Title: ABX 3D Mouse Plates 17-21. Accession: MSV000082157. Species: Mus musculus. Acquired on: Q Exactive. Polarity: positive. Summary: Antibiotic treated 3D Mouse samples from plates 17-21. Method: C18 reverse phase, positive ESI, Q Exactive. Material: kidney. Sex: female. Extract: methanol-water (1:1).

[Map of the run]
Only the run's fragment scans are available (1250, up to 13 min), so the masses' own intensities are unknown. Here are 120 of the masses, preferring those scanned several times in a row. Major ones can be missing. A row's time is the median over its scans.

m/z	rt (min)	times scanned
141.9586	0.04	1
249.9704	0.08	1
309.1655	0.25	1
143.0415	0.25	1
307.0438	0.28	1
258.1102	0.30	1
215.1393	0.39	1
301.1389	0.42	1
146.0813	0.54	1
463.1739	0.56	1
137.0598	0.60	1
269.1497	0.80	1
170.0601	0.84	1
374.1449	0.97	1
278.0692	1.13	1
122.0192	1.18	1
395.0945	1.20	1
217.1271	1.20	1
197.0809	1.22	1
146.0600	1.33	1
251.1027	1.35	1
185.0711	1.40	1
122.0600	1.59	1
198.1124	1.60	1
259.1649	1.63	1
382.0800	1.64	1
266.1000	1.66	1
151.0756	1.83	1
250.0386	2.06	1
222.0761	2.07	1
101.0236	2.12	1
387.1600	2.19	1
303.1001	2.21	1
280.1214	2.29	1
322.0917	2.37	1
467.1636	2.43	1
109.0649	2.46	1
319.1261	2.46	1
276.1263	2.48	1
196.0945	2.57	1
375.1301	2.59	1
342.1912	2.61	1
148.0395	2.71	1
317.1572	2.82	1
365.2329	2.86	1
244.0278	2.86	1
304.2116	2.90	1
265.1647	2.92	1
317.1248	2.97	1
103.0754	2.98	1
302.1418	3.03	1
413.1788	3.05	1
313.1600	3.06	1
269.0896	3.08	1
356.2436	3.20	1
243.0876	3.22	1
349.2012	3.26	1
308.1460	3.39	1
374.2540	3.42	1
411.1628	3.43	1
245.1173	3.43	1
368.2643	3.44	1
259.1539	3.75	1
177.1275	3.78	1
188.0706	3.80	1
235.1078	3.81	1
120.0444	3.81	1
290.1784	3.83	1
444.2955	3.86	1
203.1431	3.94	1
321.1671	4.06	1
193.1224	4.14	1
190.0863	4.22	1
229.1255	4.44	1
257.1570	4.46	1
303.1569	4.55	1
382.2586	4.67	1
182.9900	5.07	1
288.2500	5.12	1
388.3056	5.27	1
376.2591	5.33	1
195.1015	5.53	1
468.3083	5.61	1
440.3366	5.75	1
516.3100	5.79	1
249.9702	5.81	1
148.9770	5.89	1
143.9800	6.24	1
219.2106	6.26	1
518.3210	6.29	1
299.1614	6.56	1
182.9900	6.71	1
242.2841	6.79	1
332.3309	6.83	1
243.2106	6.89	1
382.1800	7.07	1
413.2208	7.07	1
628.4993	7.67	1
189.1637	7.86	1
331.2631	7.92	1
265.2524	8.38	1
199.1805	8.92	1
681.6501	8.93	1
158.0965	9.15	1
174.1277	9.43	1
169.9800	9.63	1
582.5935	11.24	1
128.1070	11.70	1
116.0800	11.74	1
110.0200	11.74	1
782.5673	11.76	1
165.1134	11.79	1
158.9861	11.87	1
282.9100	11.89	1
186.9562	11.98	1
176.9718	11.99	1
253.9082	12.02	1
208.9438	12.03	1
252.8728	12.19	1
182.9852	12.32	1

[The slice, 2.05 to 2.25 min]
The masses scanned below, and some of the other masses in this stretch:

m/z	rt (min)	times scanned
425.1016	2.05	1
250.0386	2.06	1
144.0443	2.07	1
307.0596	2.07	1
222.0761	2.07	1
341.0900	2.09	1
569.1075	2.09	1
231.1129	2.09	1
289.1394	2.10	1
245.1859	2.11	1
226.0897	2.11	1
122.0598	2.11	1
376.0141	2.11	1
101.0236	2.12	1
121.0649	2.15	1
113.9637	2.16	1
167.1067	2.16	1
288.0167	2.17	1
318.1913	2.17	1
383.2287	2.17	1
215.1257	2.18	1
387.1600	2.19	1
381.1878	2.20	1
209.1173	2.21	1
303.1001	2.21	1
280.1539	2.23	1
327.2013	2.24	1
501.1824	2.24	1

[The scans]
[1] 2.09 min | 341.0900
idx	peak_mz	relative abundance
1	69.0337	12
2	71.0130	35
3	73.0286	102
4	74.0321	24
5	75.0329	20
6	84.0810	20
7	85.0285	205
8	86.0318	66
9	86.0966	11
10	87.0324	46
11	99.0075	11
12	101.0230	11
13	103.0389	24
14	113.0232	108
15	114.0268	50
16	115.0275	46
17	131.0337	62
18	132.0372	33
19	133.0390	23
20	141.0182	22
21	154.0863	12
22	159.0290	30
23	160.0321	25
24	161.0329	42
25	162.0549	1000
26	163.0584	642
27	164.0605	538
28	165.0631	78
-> Low-mass fragments fit 113.0232 C5H5O3+, 85.0285 C4H5O2+, 73.0286 C3H5O2+.

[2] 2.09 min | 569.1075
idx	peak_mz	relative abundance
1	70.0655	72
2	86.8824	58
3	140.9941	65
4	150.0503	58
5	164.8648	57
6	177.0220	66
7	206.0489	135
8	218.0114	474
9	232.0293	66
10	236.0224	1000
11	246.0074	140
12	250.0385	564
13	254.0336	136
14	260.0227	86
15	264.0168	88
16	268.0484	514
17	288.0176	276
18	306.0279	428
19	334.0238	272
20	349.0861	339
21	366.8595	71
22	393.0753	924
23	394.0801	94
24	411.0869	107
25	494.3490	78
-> Neutral losses: C6H8O6 to 393.0753. Low-mass fragments fit 70.0655 C4H8N+.

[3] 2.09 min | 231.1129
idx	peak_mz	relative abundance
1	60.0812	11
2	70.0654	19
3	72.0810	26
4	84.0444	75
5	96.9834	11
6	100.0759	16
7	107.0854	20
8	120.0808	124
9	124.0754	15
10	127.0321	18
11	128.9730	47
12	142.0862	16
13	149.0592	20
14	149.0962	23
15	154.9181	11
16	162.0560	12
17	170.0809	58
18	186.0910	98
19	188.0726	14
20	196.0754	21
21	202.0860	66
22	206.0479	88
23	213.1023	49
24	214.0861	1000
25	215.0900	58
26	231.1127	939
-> C13H15N2O2+; most likely C13H14N2O2 as [M+H]+. No structure assigned. (p = 0.92).
Assigned peaks: 231.1127 = C13H15N2O2+ (precursor); 214.0861 = C13H12NO2+ loss of NH3; 213.1023 = C13H13N2O+ loss of H2O; 202.0860 = C12H12NO2+ loss of CH3N; 186.0910 = C12H12NO+ loss of CH3NO; 120.0808 = C8H10N+; 84.0444 = C4H6NO+

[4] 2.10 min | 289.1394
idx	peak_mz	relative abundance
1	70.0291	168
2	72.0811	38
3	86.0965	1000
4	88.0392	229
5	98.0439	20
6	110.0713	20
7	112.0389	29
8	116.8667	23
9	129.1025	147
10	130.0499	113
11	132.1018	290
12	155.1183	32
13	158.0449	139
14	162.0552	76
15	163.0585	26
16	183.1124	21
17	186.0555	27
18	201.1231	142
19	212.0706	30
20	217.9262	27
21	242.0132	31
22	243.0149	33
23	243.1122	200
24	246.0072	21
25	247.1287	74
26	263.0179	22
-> C12H21N2O6+; most likely C12H20N2O6 as [M+H]+. No structure assigned. (p = 0.96). Class: Carboxylic acids and derivatives.
Assigned peaks: 247.1287 = C10H19N2O5+ loss of C2H2O; 201.1231 = C9H17N2O3+ loss of C3H4O3; 162.0552 = C9H8NO2+; 158.0449 = C6H8NO4+; 132.1018 = C6H14NO2+; 130.0499 = C5H8NO3+; 129.1025 = C6H13N2O+; 88.0392 = C3H6NO2+; 86.0965 = C5H12N+; 70.0291 = C3H4NO+

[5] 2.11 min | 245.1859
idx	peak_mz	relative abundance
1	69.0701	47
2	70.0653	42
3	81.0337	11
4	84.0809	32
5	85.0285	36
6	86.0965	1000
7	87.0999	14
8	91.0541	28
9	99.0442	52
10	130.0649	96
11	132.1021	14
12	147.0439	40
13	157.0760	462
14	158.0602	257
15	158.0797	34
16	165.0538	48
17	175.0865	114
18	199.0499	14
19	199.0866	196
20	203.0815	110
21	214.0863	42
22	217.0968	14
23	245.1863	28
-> C12H25N2O3+; most likely C12H24N2O3 as [M+H]+. No structure assigned. Much of the strong signal is not assigned to this ion.

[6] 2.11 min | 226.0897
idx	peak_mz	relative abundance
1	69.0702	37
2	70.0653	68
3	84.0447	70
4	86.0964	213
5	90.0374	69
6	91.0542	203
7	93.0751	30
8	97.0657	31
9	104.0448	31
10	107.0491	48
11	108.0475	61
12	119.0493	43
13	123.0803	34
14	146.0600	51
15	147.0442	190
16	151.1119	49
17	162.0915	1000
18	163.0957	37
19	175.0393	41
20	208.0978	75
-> C11H16NO2S+; most likely C11H15NO2S as [M+H]+. No structure assigned. (p = 0.76).
Assigned peaks: 162.0915 = C10H12NO+ loss of CH4OS; 151.1119 = C10H15O+ loss of CHNOS; 147.0442 = C9H7O2+; 146.0600 = C9H8NO+; 119.0493 = C8H7O+; 108.0475 = C3H10NOS+; 107.0491 = C7H7O+; 91.0542 = C7H7+; 90.0374 = C3H8NS+; 86.0964 = C5H12N+; 84.0447 = C4H6NO+; 70.0653 = C4H8N+

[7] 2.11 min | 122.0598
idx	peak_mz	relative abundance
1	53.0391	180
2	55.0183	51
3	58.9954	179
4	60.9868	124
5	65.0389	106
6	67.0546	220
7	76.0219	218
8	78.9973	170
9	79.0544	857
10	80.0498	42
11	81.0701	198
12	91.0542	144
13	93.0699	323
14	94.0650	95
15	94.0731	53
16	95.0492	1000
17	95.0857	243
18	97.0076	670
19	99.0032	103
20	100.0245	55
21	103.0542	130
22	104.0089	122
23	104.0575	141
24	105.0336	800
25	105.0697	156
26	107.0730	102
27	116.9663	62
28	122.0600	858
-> Composition C7H8NO+; not identified further. (p = 1.00).
Assigned peaks: 122.0600 = C7H8NO+ (precursor); 105.0336 = C7H5O+ loss of NH3; 95.0492 = C6H7O+ loss of HCN; 94.0650 = C6H8N+ loss of CO; 80.0498 = C5H6N+ loss of C2H2O; 79.0544 = C6H7+ loss of HNCO; 67.0546 = C5H7+ loss of C2HNO; 65.0389 = C5H5+ loss of C2H3NO; 55.0183 = C3H3O+ loss of C4H5N; 53.0391 = C4H5+ loss of C3H3NO

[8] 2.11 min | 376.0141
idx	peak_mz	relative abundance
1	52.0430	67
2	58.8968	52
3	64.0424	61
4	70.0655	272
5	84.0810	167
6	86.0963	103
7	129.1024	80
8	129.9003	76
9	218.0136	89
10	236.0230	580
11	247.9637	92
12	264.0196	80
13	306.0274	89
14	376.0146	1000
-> Low-mass fragments fit 129.1024 C6H13N2O+, 86.0963 C5H12N+, 84.0810 C5H10N+, 70.0655 C4H8N+. Often a marker: 86.0963 (leucine or isoleucine immonium), 84.0810 (lysine or pipecolate immonium), 70.0655 (proline immonium); isomers are possible.

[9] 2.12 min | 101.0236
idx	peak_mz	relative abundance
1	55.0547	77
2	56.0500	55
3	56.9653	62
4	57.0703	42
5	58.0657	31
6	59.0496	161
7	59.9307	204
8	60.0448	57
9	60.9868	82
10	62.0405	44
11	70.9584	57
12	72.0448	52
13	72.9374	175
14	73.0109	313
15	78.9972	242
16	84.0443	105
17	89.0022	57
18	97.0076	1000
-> No annotation.

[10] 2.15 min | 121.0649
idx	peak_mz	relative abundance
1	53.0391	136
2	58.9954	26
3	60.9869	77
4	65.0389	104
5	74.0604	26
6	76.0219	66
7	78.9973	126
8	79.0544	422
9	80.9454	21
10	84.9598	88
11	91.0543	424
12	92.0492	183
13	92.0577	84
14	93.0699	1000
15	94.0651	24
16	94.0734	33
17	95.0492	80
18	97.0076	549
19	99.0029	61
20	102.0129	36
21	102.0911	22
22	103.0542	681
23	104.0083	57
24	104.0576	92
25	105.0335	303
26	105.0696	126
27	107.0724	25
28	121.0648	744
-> Composition C8H9O+; not identified further. Possibly formed in the source. (p = 1.00).
Assigned peaks: 121.0648 = C8H9O+ (precursor); 105.0335 = C7H5O+ loss of CH4; 103.0542 = C8H7+ loss of H2O; 95.0492 = C6H7O+ loss of C2H2; 93.0699 = C7H9+ loss of CO; 91.0543 = C7H7+ loss of CH2O; 79.0544 = C6H7+ loss of C2H2O; 65.0389 = C5H5+ loss of C3H4O; 53.0391 = C4H5+ loss of C4H4O

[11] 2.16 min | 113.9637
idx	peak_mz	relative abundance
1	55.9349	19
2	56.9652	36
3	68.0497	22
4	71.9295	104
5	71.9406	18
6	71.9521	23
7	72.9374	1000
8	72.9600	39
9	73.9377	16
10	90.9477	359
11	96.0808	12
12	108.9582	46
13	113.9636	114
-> Likely inorganic or metal-containing ion. (p = 0.80)

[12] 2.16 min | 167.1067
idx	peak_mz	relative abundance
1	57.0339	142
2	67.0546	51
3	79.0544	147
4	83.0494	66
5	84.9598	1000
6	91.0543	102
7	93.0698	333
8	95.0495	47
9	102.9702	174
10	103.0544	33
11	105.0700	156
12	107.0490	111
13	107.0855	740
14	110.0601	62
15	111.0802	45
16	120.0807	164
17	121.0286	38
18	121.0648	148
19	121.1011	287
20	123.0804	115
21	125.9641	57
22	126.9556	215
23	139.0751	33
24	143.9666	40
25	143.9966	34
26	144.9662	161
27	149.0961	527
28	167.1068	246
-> Neutral losses: H2O to 149.0961, CH2O2 to 121.1011, C2H6O to 121.0648, C2H4O2 to 107.0855. Low-mass fragments fit 149.0961 C10H13O+, 123.0804 C8H11O+, 121.1011 C9H13+, 121.0648 C8H9O+, 120.0807 C8H10N+, 110.0601 C6H8NO+, 107.0855 C8H11+, 107.0490 C7H7O+, 105.0700 C8H9+, 93.0698 C7H9+, 91.0543 C7H7+, 83.0494 C5H7O+, 79.0544 C6H7+, 67.0546 C5H7+, 57.0339 C3H5O+. Often a marker: 120.0807 (phenylalanine immonium); isomers are possible.

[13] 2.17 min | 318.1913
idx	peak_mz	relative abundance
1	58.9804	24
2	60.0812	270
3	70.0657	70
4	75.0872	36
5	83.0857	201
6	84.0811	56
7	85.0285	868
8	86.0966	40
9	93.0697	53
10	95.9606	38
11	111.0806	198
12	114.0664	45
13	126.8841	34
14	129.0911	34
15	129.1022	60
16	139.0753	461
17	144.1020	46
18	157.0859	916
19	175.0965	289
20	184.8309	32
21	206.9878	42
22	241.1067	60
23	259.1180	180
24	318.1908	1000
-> Tentatively the lipid CAR 8:1;O2 (C15H27NO6, [M+H]+). (p = 0.52).
Assigned peaks: 318.1908 = C15H28NO6+ (precursor); 259.1180 = C12H19O6+ loss of C3H9N; 241.1067 = C12H17O5+; 175.0965 = C8H15O4+; 157.0859 = C8H13O3+; 144.1020 = C7H14NO2+; 139.0753 = C8H11O2+; 111.0806 = C7H11O+; 93.0697 = C7H9+; 86.0966 = C5H12N+; 85.0285 = C4H5O2+; 84.0811 = C5H10N+; 83.0857 = C6H11+; 70.0657 = C4H8N+; 60.0812 = C3H10N+

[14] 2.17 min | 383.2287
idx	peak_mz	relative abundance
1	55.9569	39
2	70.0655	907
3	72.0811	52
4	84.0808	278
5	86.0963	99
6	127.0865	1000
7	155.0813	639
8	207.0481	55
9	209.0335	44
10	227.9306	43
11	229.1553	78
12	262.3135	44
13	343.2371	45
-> C18H31N4O5+; most likely C18H30N4O5 as [M+H]+. No structure assigned. (p = 0.98).
Assigned peaks: 229.1553 = C11H21N2O3+; 155.0813 = C7H11N2O2+; 127.0865 = C6H11N2O+; 86.0963 = C5H12N+; 84.0808 = C5H10N+; 72.0811 = C4H10N+; 70.0655 = C4H8N+
Structure candidates for C18H30N4O5 [M+H]+, most likely first: CC(C)CC(NC(=O)C1CCCN1C(=O)C1CCCN1C(=O)CN)C(=O)O (in silico): 10%; CCC(C)C(NC(=O)C1CCCN1C(=O)C1CCCN1C(=O)CN)C(=O)O (in silico): 6%; none of these: 84%

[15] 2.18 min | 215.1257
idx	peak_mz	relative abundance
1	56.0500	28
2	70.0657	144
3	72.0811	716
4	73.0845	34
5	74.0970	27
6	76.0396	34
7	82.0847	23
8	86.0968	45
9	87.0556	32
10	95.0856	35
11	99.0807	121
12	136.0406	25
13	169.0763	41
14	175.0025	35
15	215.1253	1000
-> Low-mass fragments fit 86.0968 C5H12N+, 72.0811 C4H10N+, 70.0657 C4H8N+. Often a marker: 70.0657 (proline immonium); isomers are possible.

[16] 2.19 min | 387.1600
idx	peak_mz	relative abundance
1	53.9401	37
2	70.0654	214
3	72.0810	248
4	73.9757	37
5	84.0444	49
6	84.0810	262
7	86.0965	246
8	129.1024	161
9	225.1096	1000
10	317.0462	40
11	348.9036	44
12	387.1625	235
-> Low-mass fragments fit 129.1024 C6H13N2O+, 86.0965 C5H12N+, 84.0810 C5H10N+, 72.0810 C4H10N+, 70.0654 C4H8N+. Often a marker: 86.0965 (leucine or isoleucine immonium), 84.0810 (lysine or pipecolate immonium), 70.0654 (proline immonium); isomers are possible. Formula candidates: C18H23N6O2S+, score 0.37.

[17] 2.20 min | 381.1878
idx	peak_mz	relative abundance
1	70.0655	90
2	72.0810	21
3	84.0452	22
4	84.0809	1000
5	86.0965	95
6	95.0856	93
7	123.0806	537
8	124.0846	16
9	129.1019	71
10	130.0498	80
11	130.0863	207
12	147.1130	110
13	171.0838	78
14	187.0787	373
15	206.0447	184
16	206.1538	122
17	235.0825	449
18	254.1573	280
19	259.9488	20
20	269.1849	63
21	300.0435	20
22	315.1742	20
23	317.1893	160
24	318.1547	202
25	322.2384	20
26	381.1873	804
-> Formula candidates: C16H33N2O4S2+, score 0.59. Top candidate: [M+H]+ of C16H32N2O4S2. If C16H33N2O4S2+: fragment formulas: 318.1547 C15H28NO2S2+, 317.1893 C15H29N2O3S+, 269.1849 C14H25N2O3+, 254.1573 C14H24NOS+, 235.0825 C10H19O2S2+, 206.1538 C13H20NO+, 187.0787 C9H15O2S+, 171.0838 C9H15OS+, 147.1130 C6H15N2O2+, 130.0863 C6H12NO2+, 130.0498 C5H8NO3+, 129.1019 C6H13N2O+, 123.0806 C8H11O+, 95.0856 C7H11+, 86.0965 C5H12N+, 84.0809 C5H10N+, 70.0655 C4H8N+.

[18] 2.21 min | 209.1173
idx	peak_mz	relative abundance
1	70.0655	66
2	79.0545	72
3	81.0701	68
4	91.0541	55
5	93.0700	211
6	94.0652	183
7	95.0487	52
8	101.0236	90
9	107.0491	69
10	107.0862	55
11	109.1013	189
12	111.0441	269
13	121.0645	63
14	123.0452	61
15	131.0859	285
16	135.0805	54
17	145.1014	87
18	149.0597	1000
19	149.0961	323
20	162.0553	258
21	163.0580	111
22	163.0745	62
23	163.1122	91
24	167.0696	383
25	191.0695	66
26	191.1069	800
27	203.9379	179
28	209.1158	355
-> Composition C12H17O3+; not identified further. (p = 0.99).
Assigned peaks: 209.1158 = C12H17O3+ (precursor); 191.1069 = C12H15O2+ loss of H2O; 167.0696 = C9H11O3+ loss of C3H6; 163.1122 = C11H15O+ loss of CH2O2; 163.0745 = C10H11O2+ loss of C2H6O; 149.0961 = C10H13O+ loss of C2H4O2; 149.0597 = C9H9O2+ loss of C3H8O; 145.1014 = C11H13+ loss of CH2O2 + H2O; 135.0805 = C9H11O+ loss of C3H6O2; 131.0859 = C10H11+ loss of C2H6O3; 121.0645 = C8H9O+ loss of C4H8O2; 111.0441 = C6H7O2+ loss of C6H10O; 109.1013 = C8H13+; 107.0862 = C8H11+; 107.0491 = C7H7O+; 101.0236 = C4H5O3+; 95.0487 = C6H7O+; 93.0700 = C7H9+; 91.0541 = C7H7+; 81.0701 = C6H9+; 79.0545 = C6H7+

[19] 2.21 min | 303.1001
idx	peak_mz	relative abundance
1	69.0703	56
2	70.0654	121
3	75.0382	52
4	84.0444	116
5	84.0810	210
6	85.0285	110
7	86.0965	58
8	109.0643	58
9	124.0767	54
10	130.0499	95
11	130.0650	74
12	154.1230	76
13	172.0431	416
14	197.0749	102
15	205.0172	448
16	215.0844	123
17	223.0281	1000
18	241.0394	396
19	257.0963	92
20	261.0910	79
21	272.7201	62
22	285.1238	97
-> Low-mass fragments fit 154.1230 C9H16NO+, 130.0650 C9H8N+, 130.0499 C5H8NO3+, 86.0965 C5H12N+, 85.0285 C4H5O2+, 84.0810 C5H10N+, 84.0444 C4H6NO+, 70.0654 C4H8N+, 69.0703 C5H9+. Often a marker: 84.0810 (lysine or pipecolate immonium); isomers are possible.

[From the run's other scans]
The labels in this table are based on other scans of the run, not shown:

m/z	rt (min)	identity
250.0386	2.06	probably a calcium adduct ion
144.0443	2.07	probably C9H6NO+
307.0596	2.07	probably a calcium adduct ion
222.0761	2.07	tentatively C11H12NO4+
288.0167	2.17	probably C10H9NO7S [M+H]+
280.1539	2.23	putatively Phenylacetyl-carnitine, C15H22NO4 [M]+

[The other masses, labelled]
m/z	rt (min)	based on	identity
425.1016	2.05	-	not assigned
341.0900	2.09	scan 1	not assigned
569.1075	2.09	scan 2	not assigned
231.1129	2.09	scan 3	probably C13H14N2O2 [M+H]+
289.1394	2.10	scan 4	probably C12H20N2O6 [M+H]+
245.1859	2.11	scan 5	probably C12H24N2O3 [M+H]+ (the spectrum may be mixed)
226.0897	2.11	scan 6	probably C11H15NO2S [M+H]+
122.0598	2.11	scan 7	C7H8NO+
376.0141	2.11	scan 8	not assigned
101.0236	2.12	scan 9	not assigned
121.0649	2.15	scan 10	C8H9O+
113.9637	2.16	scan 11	probably an inorganic or metal-containing ion
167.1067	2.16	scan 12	not assigned
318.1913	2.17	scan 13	tentatively CAR 8:1;O2, C15H27NO6 [M+H]+
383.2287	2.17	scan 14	probably C18H30N4O5 [M+H]+
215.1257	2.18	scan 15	not assigned
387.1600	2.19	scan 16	not assigned
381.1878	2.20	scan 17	not assigned
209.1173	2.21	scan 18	C12H17O3+
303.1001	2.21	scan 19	not assigned
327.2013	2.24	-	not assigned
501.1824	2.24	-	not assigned